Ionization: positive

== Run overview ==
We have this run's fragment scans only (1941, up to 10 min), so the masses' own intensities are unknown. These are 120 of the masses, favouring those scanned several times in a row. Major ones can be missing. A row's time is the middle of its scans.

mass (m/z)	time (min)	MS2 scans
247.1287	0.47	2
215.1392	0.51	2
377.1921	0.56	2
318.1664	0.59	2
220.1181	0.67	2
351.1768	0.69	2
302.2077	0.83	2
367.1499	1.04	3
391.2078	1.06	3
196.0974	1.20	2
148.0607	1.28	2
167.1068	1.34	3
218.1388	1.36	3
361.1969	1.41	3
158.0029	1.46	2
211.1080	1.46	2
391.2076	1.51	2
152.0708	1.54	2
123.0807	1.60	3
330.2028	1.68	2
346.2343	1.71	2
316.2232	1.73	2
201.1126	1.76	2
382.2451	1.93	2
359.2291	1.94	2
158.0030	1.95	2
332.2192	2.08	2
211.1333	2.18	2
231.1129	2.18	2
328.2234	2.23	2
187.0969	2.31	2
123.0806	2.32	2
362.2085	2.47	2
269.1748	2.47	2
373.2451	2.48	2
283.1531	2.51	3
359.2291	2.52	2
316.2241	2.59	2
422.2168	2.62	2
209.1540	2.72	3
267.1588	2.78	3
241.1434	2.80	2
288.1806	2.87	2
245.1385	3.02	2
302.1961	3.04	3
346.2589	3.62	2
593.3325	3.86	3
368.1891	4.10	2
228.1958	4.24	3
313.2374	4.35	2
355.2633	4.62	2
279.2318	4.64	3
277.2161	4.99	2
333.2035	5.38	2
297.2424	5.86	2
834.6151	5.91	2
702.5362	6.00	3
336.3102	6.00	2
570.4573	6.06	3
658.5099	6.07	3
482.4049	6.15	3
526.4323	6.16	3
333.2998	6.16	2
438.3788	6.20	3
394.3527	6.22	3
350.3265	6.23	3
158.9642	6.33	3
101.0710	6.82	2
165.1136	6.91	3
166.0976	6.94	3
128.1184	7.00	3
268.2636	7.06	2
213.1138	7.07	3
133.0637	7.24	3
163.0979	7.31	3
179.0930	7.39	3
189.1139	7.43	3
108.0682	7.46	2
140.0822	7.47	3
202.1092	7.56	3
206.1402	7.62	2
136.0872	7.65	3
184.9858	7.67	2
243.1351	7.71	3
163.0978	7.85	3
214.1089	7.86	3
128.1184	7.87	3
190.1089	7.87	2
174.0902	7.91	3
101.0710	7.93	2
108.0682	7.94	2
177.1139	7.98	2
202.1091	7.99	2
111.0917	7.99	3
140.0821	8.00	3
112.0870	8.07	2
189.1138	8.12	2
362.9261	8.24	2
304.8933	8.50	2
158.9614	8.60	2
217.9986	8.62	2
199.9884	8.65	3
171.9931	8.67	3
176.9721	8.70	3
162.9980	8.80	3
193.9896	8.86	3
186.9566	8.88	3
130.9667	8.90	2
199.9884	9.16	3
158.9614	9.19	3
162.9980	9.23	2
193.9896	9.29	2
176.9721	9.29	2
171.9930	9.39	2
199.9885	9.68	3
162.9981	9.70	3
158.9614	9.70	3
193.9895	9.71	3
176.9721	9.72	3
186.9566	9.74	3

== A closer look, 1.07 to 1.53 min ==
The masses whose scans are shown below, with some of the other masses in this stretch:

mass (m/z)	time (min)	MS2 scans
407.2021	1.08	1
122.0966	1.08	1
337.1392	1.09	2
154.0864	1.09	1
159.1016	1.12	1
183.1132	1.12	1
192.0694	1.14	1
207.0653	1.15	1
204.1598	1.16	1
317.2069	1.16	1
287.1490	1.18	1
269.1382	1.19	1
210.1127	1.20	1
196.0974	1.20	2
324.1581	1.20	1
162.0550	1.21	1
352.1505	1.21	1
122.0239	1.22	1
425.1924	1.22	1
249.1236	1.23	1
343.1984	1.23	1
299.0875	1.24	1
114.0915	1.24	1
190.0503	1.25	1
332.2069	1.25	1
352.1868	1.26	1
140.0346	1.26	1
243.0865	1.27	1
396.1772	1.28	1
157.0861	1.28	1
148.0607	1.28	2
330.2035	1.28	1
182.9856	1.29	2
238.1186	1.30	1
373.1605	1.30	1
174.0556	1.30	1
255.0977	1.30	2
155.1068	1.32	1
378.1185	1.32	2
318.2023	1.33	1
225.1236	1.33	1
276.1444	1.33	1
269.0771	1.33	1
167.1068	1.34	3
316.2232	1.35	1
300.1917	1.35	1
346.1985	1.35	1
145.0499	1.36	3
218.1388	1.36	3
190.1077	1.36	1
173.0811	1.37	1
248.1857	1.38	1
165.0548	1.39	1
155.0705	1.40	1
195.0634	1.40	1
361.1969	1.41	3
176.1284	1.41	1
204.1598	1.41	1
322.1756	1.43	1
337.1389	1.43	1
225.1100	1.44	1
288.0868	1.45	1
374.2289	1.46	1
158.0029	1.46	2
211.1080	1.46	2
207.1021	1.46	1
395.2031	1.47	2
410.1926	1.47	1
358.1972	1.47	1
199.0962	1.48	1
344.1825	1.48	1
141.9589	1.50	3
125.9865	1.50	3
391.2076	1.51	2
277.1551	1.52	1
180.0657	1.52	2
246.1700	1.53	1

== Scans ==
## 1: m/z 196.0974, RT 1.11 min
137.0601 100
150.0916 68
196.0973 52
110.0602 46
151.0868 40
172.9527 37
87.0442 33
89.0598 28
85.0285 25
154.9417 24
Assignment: Neutral losses: CH2O2 to 150.0916. Candidate ion formulas, none certain: C10H14NO3+, score 0.74. The first would be C10H13NO3 as [M+H]+. Assuming C10H14NO3+: peaks explained: 150.0916 C9H12NO+, 137.0601 C8H9O2+, 110.0602 C6H8NO+, 89.0598 C4H9O2+, 87.0442 C4H7O2+, 85.0285 C4H5O2+.

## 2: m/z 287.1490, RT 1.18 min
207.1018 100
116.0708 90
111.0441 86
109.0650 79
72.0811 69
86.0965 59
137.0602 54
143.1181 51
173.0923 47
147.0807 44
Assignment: Small ions: 143.1181 C7H15N2O+, 137.0602 C8H9O2+, 116.0708 C5H10NO2+, 111.0441 C6H7O2+, 109.0650 C7H9O+, 86.0965 C5H12N+, 72.0811 C4H10N+. Possible markers: 86.0965 (leucine or isoleucine immonium).

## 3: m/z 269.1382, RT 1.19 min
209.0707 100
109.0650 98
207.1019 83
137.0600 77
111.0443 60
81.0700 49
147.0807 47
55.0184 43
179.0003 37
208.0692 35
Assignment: Small ions: 111.0443 C6H7O2+, 109.0650 C7H9O+, 81.0700 C6H9+, 55.0184 C3H3O+.

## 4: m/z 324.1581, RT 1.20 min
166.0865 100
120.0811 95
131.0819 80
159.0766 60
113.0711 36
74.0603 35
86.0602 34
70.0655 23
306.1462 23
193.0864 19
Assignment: Candidate ion formulas, none certain: C12H26N3O5S+, score 0.63. The first would be C12H25N3O5S as [M+H]+. Assuming C12H26N3O5S+: peaks explained: 193.0864 C11H13O3+, 166.0865 C9H12NO2+, 159.0766 C6H11N2O3+, 131.0819 C5H11N2O2+, 120.0811 C8H10N+, 113.0711 C5H9N2O+, 86.0602 C4H8NO+, 74.0603 C3H8NO+, 70.0655 C4H8N+.

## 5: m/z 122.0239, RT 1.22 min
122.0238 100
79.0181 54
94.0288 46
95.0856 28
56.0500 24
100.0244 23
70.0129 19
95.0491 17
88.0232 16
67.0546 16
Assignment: Best ion formula, uncertain: C6H4NO2+.

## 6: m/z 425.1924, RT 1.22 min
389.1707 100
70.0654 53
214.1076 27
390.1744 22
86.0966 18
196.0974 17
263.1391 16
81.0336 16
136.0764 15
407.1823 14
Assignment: C20H29N2O8+; most likely C20H28N2O8 as [M+H]+. No structure assigned. Likely class: Carboxylic acids and derivatives.
Peak formulas, by exact mass: 70.0654 = C4H8N+; 81.0336 = C5H5O+; 86.0966 = C5H12N+; 136.0764 = C8H10NO+; 196.0974 = C10H14NO3+; 214.1076 = C10H16NO4+; 263.1391 = C14H19N2O3+ (loss of C6H10O5); 389.1707 = C20H25N2O6+ (loss of 2 H2O); 407.1823 = C20H27N2O7+ (loss of H2O)
Chance of each structure for C20H28N2O8 [M+H]+: O=C(O)C(Cc1ccccc1)NC(=O)C1CCCN1CC(=O)C(O)C(O)C(O)CO (in silico) (10%); O=C(O)C(Cc1ccccc1)NC(=O)C1CCCN1CC1(O)OC(CO)C(O)C1O (in silico) (9%); other (81%)

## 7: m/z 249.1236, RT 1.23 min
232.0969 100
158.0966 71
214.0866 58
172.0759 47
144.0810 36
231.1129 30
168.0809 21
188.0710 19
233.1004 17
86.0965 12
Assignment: The ion is C13H17N2O3+.
Peak formulas, by exact mass: 86.0965 = C5H12N+ (loss of C8H5NO3); 144.0810 = C10H10N+ (loss of C3H7NO3); 158.0966 = C11H12N+ (loss of C2H5NO3); 168.0809 = C12H10N+; 172.0759 = C11H10NO+ (loss of C2H7NO2); 188.0710 = C11H10NO2+ (loss of C2H7NO); 214.0866 = C13H12NO2+ (loss of H2O + NH3); 231.1129 = C13H15N2O2+ (loss of H2O); 232.0969 = C13H14NO3+ (loss of NH3)

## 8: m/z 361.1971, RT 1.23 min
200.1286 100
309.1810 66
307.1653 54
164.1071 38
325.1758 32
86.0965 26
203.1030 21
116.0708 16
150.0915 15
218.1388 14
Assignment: C16H29N2O7+; most likely C16H28N2O7 as [M+H]+. No structure assigned.
Peak formulas, by exact mass: 86.0965 = C5H12N+; 116.0708 = C5H10NO2+; 150.0915 = C9H12NO+; 164.1071 = C10H14NO+ (loss of C6H15NO6); 200.1286 = C10H18NO3+ (loss of C6H11NO4); 203.1030 = C8H15N2O4+ (loss of C8H14O3); 218.1388 = C10H20NO4+ (loss of C6H9NO3); 307.1653 = C16H23N2O4+ (loss of 3 H2O); 325.1758 = C16H25N2O5+ (loss of 2 H2O)

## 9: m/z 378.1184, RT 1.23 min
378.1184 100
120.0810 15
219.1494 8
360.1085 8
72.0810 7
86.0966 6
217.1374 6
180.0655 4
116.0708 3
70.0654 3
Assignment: Best ion formula, uncertain: C18H20NO8+.
Peak formulas, by exact mass: 70.0654 = C4H8N+; 72.0810 = C4H10N+; 86.0966 = C5H12N+; 116.0708 = C5H10NO2+; 120.0810 = C8H10N+; 180.0655 = C9H10NO3+ (loss of C9H10O5); 360.1085 = C18H18NO7+ (loss of H2O); 378.1184 = C18H20NO8+ precursor

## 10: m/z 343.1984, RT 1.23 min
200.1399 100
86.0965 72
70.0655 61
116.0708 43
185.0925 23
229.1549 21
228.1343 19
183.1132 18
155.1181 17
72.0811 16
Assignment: C15H27N4O5+; most likely C15H26N4O5 as [M+H]+. No structure assigned.
Peak formulas, by exact mass: 70.0655 = C4H8N+; 72.0811 = C4H10N+; 86.0965 = C5H12N+; 116.0708 = C5H10NO2+; 155.1181 = C8H15N2O+ (loss of C7H12N2O4); 183.1132 = C9H15N2O2+ (loss of C6H12N2O3); 185.0925 = C8H13N2O3+ (loss of C7H14N2O2); 200.1399 = C9H18N3O2+ (loss of C6H9NO3); 228.1343 = C10H18N3O3+ (loss of C5H9NO2); 229.1549 = C11H21N2O3+ (loss of C4H6N2O2)
Chance of each structure for C15H26N4O5 [M+H]+: Asn-Ile-Pro, CCC(C)C(NC(=O)C(N)CC(N)=O)C(=O)N1CCCC1C(=O)O (12%); Asn-Leu-Pro, CC(C)CC(NC(=O)C(N)CC(N)=O)C(=O)N1CCCC1C(=O)O (6%); other (82%)

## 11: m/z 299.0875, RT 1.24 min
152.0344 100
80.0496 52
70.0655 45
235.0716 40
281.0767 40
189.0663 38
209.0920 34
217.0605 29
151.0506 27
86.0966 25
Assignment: Best ion formula, uncertain: C12H15N2O7+.
Peak formulas, by exact mass: 70.0655 = C4H8N+; 80.0496 = C5H6N+; 151.0506 = C7H7N2O2+ (loss of C5H8O5); 152.0344 = C7H6NO3+ (loss of C5H9NO4); 189.0663 = C10H9N2O2+ (loss of C2H6O5); 209.0920 = C10H13N2O3+ (loss of C2H2O4); 217.0605 = C11H9N2O3+; 235.0716 = C11H11N2O4+ (loss of CH2O2 + H2O); 281.0767 = C12H13N2O6+ (loss of H2O)

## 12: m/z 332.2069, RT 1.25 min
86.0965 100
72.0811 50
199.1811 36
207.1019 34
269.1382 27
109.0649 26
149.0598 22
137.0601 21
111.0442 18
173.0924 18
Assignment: Best ion formula, uncertain: C16H30NO6+.
Peak formulas, by exact mass: 72.0811 = C4H10N+; 86.0965 = C5H12N+; 109.0649 = C7H9O+; 111.0442 = C6H7O2+; 137.0601 = C8H9O2+; 149.0598 = C9H9O2+; 269.1382 = C14H21O5+

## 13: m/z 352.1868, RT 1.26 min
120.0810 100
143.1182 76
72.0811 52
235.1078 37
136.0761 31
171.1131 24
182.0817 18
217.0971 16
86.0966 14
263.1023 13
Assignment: [M+H]+ of C17H25N3O5; a weak lead is Val-Ala-Tyr, CC(NC(=O)C(N)C(C)C)C(=O)NC(Cc1ccc(O)cc1)C(=O)O or something close to it.
Peak formulas, by exact mass: 72.0811 = C4H10N+; 86.0966 = C5H12N+; 120.0810 = C8H10N+; 136.0761 = C8H10NO+; 143.1182 = C7H15N2O+; 171.1131 = C8H15N2O2+ (loss of C9H11NO3); 182.0817 = C9H12NO3+ (loss of C8H14N2O2); 217.0971 = C12H13N2O2+ (loss of C5H13NO3); 235.1078 = C12H15N2O3+ (loss of C5H11NO2); 263.1023 = C13H15N2O4+ (loss of C4H11NO)
Chance of each structure for C17H25N3O5 [M+H]+: Val-Ala-Tyr, CC(NC(=O)C(N)C(C)C)C(=O)NC(Cc1ccc(O)cc1)C(=O)O (35%); Ala-Val-Tyr, CC(N)C(=O)NC(C(=O)NC(Cc1ccc(O)cc1)C(=O)O)C(C)C (3%); other (62%)

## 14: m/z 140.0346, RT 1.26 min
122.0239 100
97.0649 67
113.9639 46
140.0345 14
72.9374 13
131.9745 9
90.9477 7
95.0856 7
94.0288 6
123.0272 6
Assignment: C6H6NO3+; most likely C6H5NO3 as [M+H]+. No structure assigned. Much of the strong signal is not assigned to this ion.

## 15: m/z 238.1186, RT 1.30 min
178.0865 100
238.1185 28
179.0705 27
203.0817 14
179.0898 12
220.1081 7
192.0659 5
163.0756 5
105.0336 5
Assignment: C11H16N3O3+; most likely C11H15N3O3 as [M+H]+. No structure assigned.
Peak formulas, by exact mass: 105.0336 = C7H5O+ (loss of C4H11N3O2); 163.0756 = C10H11O2+ (loss of CH5N3O); 178.0865 = C10H12NO2+ (loss of CH4N2O); 179.0705 = C10H11O3+ (loss of CH5N3); 192.0659 = C10H10NO3+ (loss of CH6N2); 203.0817 = C11H11N2O2+ (loss of H2O + NH3); 220.1081 = C11H14N3O2+ (loss of H2O); 238.1185 = C11H16N3O3+ precursor

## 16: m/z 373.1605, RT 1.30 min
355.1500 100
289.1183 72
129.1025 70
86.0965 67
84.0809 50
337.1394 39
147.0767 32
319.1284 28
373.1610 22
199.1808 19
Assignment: Best ion formula, uncertain: C16H25N2O8+.
Peak formulas, by exact mass: 84.0809 = C5H10N+; 86.0965 = C5H12N+; 129.1025 = C6H13N2O+; 147.0767 = C5H11N2O3+; 289.1183 = C15H17N2O4+; 319.1284 = C16H19N2O5+ (loss of 3 H2O); 337.1394 = C16H21N2O6+ (loss of 2 H2O); 355.1500 = C16H23N2O7+ (loss of H2O); 373.1610 = C16H25N2O8+ precursor

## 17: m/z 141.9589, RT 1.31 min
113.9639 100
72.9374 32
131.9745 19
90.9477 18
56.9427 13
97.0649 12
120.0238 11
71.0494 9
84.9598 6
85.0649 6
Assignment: Reads as inorganic or metal-containing ion.

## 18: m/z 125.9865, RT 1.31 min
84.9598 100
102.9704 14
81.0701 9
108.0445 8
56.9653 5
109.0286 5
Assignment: Probably not a sample metabolite as such: calcium adduct ion, CaC3H4NO2+.

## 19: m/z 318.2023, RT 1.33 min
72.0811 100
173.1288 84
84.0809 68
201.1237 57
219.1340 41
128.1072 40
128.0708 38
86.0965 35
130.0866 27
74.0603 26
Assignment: [M+H]+ of C14H27N3O5; a weak lead is Val-Thr-Val, CC(C)C(N)C(=O)NC(C(=O)NC(C(=O)O)C(C)C)C(C)O or something close to it.
Peak formulas, by exact mass: 72.0811 = C4H10N+; 74.0603 = C3H8NO+; 84.0809 = C5H10N+; 86.0965 = C5H12N+; 128.0708 = C6H10NO2+ (loss of C8H18N2O3); 128.1072 = C7H14NO+ (loss of C7H14N2O4); 130.0866 = C6H12NO2+ (loss of C8H16N2O3); 173.1288 = C8H17N2O2+ (loss of C6H11NO3); 201.1237 = C9H17N2O3+ (loss of C5H11NO2); 219.1340 = C9H19N2O4+ (loss of C5H9NO)
Chance of each structure for C14H27N3O5 [M+H]+: Val-Thr-Val, CC(C)C(N)C(=O)NC(C(=O)NC(C(=O)O)C(C)C)C(C)O (40%); other (60%)

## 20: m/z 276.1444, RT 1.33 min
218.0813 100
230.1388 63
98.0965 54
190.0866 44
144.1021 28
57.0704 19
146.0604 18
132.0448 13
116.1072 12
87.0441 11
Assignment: C12H22NO6+; most likely C12H21NO6 as [M+H]+. No structure assigned. Likely class: Carboxylic acids and derivatives.
Peak formulas, by exact mass: 57.0704 = C4H9+; 87.0441 = C4H7O2+ (loss of C8H15NO4); 98.0965 = C6H12N+ (loss of C6H10O6); 116.1072 = C6H14NO+ (loss of C6H8O5); 132.0448 = C8H6NO+; 144.1021 = C7H14NO2+ (loss of C5H8O4); 146.0604 = C9H8NO+; 190.0866 = C11H12NO2+; 230.1388 = C11H20NO4+ (loss of CH2O2)

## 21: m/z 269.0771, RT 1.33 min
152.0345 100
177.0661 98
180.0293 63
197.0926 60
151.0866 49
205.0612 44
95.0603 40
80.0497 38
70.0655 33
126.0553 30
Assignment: C11H13N2O6+; most likely C11H12N2O6 as [M+H]+. No structure assigned.
Peak formulas, by exact mass: 70.0655 = C4H8N+ (loss of C7H5NO6); 80.0497 = C5H6N+ (loss of C6H7NO6); 95.0603 = C5H7N2+ (loss of C6H6O6); 126.0553 = C6H8NO2+ (loss of C5H5NO4); 151.0866 = C8H11N2O+ (loss of C3H2O5); 152.0345 = C7H6NO3+ (loss of C4H7NO3); 177.0661 = C9H9N2O2+ (loss of C2H4O4); 180.0293 = C8H6NO4+ (loss of C3H7NO2); 197.0926 = C9H13N2O3+ (loss of C2O3); 205.0612 = C10H9N2O3+ (loss of CH2O2 + H2O)

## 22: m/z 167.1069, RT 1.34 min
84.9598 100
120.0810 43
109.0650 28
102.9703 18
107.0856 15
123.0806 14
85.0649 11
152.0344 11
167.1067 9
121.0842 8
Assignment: Neutral losses: C2H4O2 to 107.0856. Small ions: 123.0806 C8H11O+, 120.0810 C8H10N+, 109.0650 C7H9O+, 107.0856 C8H11+, 85.0649 C5H9O+. Possible markers: 120.0810 (phenylalanine immonium).

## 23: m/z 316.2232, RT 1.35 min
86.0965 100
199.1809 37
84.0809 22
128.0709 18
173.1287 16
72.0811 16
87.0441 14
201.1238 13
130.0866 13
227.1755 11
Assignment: C15H30N3O4+; most likely C15H29N3O4 as [M+H]+. No structure assigned.
Peak formulas, by exact mass: 72.0811 = C4H10N+; 84.0809 = C5H10N+; 86.0965 = C5H12N+; 87.0441 = C4H7O2+; 128.0709 = C6H10NO2+ (loss of C9H20N2O2); 130.0866 = C6H12NO2+ (loss of C9H18N2O2); 173.1287 = C8H17N2O2+ (loss of C7H13NO2); 199.1809 = C11H23N2O+ (loss of C4H7NO3); 201.1238 = C9H17N2O3+ (loss of C6H13NO); 227.1755 = C12H23N2O2+ (loss of C3H7NO2)

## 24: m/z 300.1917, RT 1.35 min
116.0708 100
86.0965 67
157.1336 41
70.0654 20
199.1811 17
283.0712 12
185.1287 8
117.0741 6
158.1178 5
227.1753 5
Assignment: Comes out with scan 19, and together they fit one molecule, C14H27N3O5, as [M+H]+ there and [M+H-H2O]+ here. The ion is then C14H26N3O4+.
Peak formulas, by exact mass: 70.0654 = C4H8N+; 86.0965 = C5H12N+; 116.0708 = C5H10NO2+ (loss of C9H16N2O2); 157.1336 = C8H17N2O+ (loss of C6H9NO3)

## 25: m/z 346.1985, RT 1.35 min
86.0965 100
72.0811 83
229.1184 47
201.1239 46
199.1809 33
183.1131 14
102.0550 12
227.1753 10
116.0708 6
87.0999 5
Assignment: C15H28N3O6+; most likely C15H27N3O6 as [M+H]+. No structure assigned.
Peak formulas, by exact mass: 72.0811 = C4H10N+; 86.0965 = C5H12N+; 102.0550 = C4H8NO2+; 116.0708 = C5H10NO2+; 183.1131 = C9H15N2O2+ (loss of C6H13NO4); 199.1809 = C11H23N2O+ (loss of C4H5NO5); 201.1239 = C9H17N2O3+ (loss of C6H11NO3); 227.1753 = C12H23N2O2+ (loss of C3H5NO4); 229.1184 = C10H17N2O4+ (loss of C5H11NO2)

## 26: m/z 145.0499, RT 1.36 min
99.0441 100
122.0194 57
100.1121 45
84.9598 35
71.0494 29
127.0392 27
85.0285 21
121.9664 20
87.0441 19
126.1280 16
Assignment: The ion is C6H9O4+.
Peak formulas, by exact mass: 71.0494 = C4H7O+ (loss of C2H2O3); 85.0285 = C4H5O2+ (loss of C2H4O2); 87.0441 = C4H7O2+ (loss of C2H2O2); 99.0441 = C5H7O2+ (loss of CH2O2); 127.0392 = C6H7O3+ (loss of H2O)

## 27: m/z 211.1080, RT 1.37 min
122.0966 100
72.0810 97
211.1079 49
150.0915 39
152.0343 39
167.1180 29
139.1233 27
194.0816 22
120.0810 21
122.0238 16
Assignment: C10H15N2O3+; most likely C10H14N2O3 as [M+H]+. No structure assigned.
Peak formulas, by exact mass: 72.0810 = C4H10N+ (loss of C6H5NO3); 120.0810 = C8H10N+ (loss of C2H5NO3); 122.0238 = C6H4NO2+ (loss of C4H11NO); 122.0966 = C8H12N+ (loss of C2H3NO3); 139.1233 = C8H15N2+ (loss of C2O3); 150.0915 = C9H12NO+ (loss of CH3NO2); 152.0343 = C7H6NO3+ (loss of C3H9N); 167.1180 = C9H15N2O+ (loss of CO2); 194.0816 = C10H12NO3+ (loss of NH3); 211.1079 = C10H15N2O3+ precursor
Chance of each structure for C10H14N2O3 [M+H]+: NCCCCn1c(C=O)ccc1C(=O)O (in silico) (12%); other (88%)

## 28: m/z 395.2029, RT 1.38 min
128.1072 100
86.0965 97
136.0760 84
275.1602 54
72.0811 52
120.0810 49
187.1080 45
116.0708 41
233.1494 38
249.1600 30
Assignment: Best ion formula, uncertain: C16H31N2O9+.
Peak formulas, by exact mass: 72.0811 = C4H10N+; 86.0965 = C5H12N+; 116.0708 = C5H10NO2+; 120.0810 = C8H10N+; 128.1072 = C7H14NO+; 136.0760 = C8H10NO+; 187.1080 = C8H15N2O3+; 233.1494 = C10H21N2O4+ (loss of C6H10O5); 249.1600 = C14H21N2O2+; 275.1602 = C12H23N2O5+ (loss of C4H8O4)

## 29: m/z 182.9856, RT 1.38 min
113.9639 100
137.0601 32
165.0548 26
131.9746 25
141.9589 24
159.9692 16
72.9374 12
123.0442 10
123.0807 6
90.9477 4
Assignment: Reads as inorganic or metal-containing ion.

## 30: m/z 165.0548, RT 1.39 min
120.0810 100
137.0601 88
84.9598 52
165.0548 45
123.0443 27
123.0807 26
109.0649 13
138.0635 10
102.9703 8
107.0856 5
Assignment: Neutral losses: CO to 137.0601, C2H2O to 123.0443. Small ions: 137.0601 C8H9O2+, 123.0443 C7H7O2+, 109.0649 C7H9O+.

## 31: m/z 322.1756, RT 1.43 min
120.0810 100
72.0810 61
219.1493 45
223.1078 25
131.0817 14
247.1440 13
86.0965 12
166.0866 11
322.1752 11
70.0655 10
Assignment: C16H24N3O4+; most likely C16H23N3O4 as [M+H]+. No structure assigned. Likely class: Polypeptides.
Peak formulas, by exact mass: 70.0655 = C4H8N+; 72.0810 = C4H10N+; 86.0965 = C5H12N+; 120.0810 = C8H10N+; 131.0817 = C5H11N2O2+ (loss of C11H13NO2); 166.0866 = C9H12NO2+ (loss of C7H12N2O2); 219.1493 = C13H19N2O+ (loss of C3H5NO3); 223.1078 = C11H15N2O3+ (loss of C5H9NO); 247.1440 = C14H19N2O2+ (loss of C2H5NO2); 322.1752 = C16H24N3O4+ precursor
Chance of each structure for C16H23N3O4 [M+H]+: Val-Phe-Gly, CC(C)C(N)C(=O)NC(Cc1ccccc1)C(=O)NCC(=O)O (24%); other (76%)

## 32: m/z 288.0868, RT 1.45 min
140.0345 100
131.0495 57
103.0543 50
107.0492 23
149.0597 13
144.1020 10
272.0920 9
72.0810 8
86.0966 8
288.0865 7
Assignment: C15H14NO5+; most likely C15H13NO5 as [M+H]+. No structure assigned.
Peak formulas, by exact mass: 103.0543 = C8H7+ (loss of C7H7NO5); 107.0492 = C7H7O+ (loss of C8H7NO4); 131.0495 = C9H7O+ (loss of C6H7NO4); 140.0345 = C6H6NO3+ (loss of C9H8O2); 149.0597 = C9H9O2+ (loss of C6H5NO3); 288.0865 = C15H14NO5+ precursor
Chance of each structure for C15H13NO5 [M+H]+: O=C(OC(Cc1ccccc1)C(=O)O)c1cccnc1O (in silico) (17%); O=C(O)c1ccc(=O)n(C(Cc2ccccc2)C(=O)O)c1 (10%); other (73%)

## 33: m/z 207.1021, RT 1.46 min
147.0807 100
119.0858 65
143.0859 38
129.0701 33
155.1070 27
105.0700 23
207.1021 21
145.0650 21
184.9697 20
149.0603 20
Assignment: The ion is C12H15O3+.
Peak formulas, by exact mass: 105.0700 = C8H9+ (loss of C4H6O3); 119.0858 = C9H11+ (loss of C3H4O3); 129.0701 = C10H9+ (loss of C2H6O3); 143.0859 = C11H11+ (loss of CH2O2 + H2O); 145.0650 = C10H9O+ (loss of C2H6O2); 147.0807 = C10H11O+ (loss of C2H4O2); 149.0603 = C9H9O2+ (loss of C3H6O); 207.1021 = C12H15O3+ precursor

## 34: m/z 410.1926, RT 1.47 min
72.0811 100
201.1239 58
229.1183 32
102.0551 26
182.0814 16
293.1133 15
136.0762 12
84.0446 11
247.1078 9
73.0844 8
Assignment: C19H28N3O7+; most likely C19H27N3O7 as [M+H]+. No structure assigned.
Peak formulas, by exact mass: 72.0811 = C4H10N+; 84.0446 = C4H6NO+; 102.0551 = C4H8NO2+; 136.0762 = C8H10NO+; 182.0814 = C9H12NO3+; 201.1239 = C9H17N2O3+; 229.1183 = C10H17N2O4+ (loss of C9H11NO3); 247.1078 = C13H15N2O3+ (loss of C6H13NO4); 293.1133 = C14H17N2O5+ (loss of C5H11NO2)
Chance of each structure for C19H27N3O7 [M+H]+: Val-Glu-Tyr, CC(C)C(N)C(=O)NC(CCC(=O)O)C(=O)NC(Cc1ccc(O)cc1)C(=O)O (44%); Glu-Val-Tyr, CC(C)C(NC(=O)C(N)CCC(=O)O)C(=O)NC(Cc1ccc(O)cc1)C(=O)O (5%); other (51%)

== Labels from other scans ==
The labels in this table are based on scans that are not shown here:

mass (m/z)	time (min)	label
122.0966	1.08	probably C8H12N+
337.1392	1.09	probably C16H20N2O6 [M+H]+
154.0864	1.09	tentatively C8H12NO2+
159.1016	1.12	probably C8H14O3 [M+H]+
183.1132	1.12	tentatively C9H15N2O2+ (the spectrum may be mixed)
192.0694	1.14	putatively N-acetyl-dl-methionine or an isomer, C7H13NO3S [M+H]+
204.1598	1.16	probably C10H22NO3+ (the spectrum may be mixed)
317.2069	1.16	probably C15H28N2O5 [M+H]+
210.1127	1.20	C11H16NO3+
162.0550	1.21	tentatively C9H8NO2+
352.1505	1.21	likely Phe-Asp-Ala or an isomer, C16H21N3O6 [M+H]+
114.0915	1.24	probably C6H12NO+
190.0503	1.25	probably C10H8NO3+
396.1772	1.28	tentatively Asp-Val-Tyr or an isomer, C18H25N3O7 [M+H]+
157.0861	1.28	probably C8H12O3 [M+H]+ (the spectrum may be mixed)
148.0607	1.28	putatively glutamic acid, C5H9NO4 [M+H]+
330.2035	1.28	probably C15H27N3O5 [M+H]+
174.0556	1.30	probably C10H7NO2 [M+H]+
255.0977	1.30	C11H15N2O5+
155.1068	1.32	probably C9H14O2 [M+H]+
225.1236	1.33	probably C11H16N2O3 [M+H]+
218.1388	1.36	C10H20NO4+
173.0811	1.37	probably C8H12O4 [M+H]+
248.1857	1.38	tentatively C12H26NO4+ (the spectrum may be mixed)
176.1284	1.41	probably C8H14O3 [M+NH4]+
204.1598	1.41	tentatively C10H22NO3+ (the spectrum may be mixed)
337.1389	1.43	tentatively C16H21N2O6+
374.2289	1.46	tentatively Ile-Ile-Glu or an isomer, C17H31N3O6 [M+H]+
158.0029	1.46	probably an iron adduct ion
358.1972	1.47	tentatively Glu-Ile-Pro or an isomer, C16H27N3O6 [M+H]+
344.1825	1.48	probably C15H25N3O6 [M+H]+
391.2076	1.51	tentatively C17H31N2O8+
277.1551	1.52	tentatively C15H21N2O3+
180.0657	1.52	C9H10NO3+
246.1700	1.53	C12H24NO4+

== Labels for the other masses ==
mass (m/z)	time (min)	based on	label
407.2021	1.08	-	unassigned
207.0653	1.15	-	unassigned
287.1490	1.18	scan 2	unassigned
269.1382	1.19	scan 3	unassigned
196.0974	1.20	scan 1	unassigned
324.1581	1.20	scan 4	unassigned
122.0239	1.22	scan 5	tentatively C6H4NO2+
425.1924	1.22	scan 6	probably C20H28N2O8 [M+H]+
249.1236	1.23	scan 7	C13H17N2O3+
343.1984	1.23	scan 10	probably C15H26N4O5 [M+H]+
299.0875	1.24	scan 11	tentatively C12H15N2O7+
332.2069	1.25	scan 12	tentatively C16H30NO6+
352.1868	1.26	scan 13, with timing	tentatively Val-Ala-Tyr or an isomer, C17H25N3O5 [M+H]+, though it may just be [M+Na]+ of the molecule that gives 330.2035 (C15H27N3O5)
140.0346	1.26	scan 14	probably C6H5NO3 [M+H]+ (the spectrum may be mixed)
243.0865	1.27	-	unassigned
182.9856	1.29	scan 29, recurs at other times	probably an inorganic or metal-containing ion (perhaps background, or a peak's tail)
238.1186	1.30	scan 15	probably C11H15N3O3 [M+H]+
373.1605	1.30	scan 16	tentatively C16H25N2O8+
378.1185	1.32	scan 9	tentatively C18H20NO8+
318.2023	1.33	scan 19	tentatively Val-Thr-Val or an isomer, C14H27N3O5 [M+H]+
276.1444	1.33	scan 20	probably C12H21NO6 [M+H]+
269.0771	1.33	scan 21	probably C11H12N2O6 [M+H]+
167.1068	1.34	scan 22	unassigned
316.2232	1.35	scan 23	probably C15H29N3O4 [M+H]+
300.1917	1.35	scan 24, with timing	probably [M+H-H2O]+ of the molecule that gives 318.2023 (tentatively Val-Thr-Val or an isomer)
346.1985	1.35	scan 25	probably C15H27N3O6 [M+H]+
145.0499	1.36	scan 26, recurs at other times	C6H9O4+ (perhaps background, or a peak's tail)
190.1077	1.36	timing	probably [M+NH4]+ of the molecule that gives 173.0811 (C8H12O4)
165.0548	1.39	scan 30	unassigned
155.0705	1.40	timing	probably [M+H-H2O]+ of the molecule that gives 173.0811 (C8H12O4)
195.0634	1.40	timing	probably [M+Na]+ of the molecule that gives 173.0811 (C8H12O4)
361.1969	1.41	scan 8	probably C16H28N2O7 [M+H]+
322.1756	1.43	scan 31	probably C16H23N3O4 [M+H]+
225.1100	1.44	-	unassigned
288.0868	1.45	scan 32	probably C15H13NO5 [M+H]+
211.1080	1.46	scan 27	probably C10H14N2O3 [M+H]+
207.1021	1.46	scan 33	C12H15O3+
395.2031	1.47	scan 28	tentatively C16H31N2O9+
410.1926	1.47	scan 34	probably C19H27N3O7 [M+H]+
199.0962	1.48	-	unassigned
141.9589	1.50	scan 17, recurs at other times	probably an inorganic or metal-containing ion (perhaps background, or a peak's tail)
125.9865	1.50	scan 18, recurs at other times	probably a calcium adduct ion (perhaps background, or a peak's tail)

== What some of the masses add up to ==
- At 1.33 min, 2 masses probably come from one molecule, tentatively Val-Thr-Val or an isomer (C14H27N3O5): 318.2023 [M+H]+ and 300.1917 [M+H-H2O]+.
- At 1.37 min, 4 masses probably come from one molecule, C8H12O4: 173.0811 [M+H]+, 195.0634 [M+Na]+, 190.1077 [M+NH4]+ and 155.0705 [M+H-H2O]+.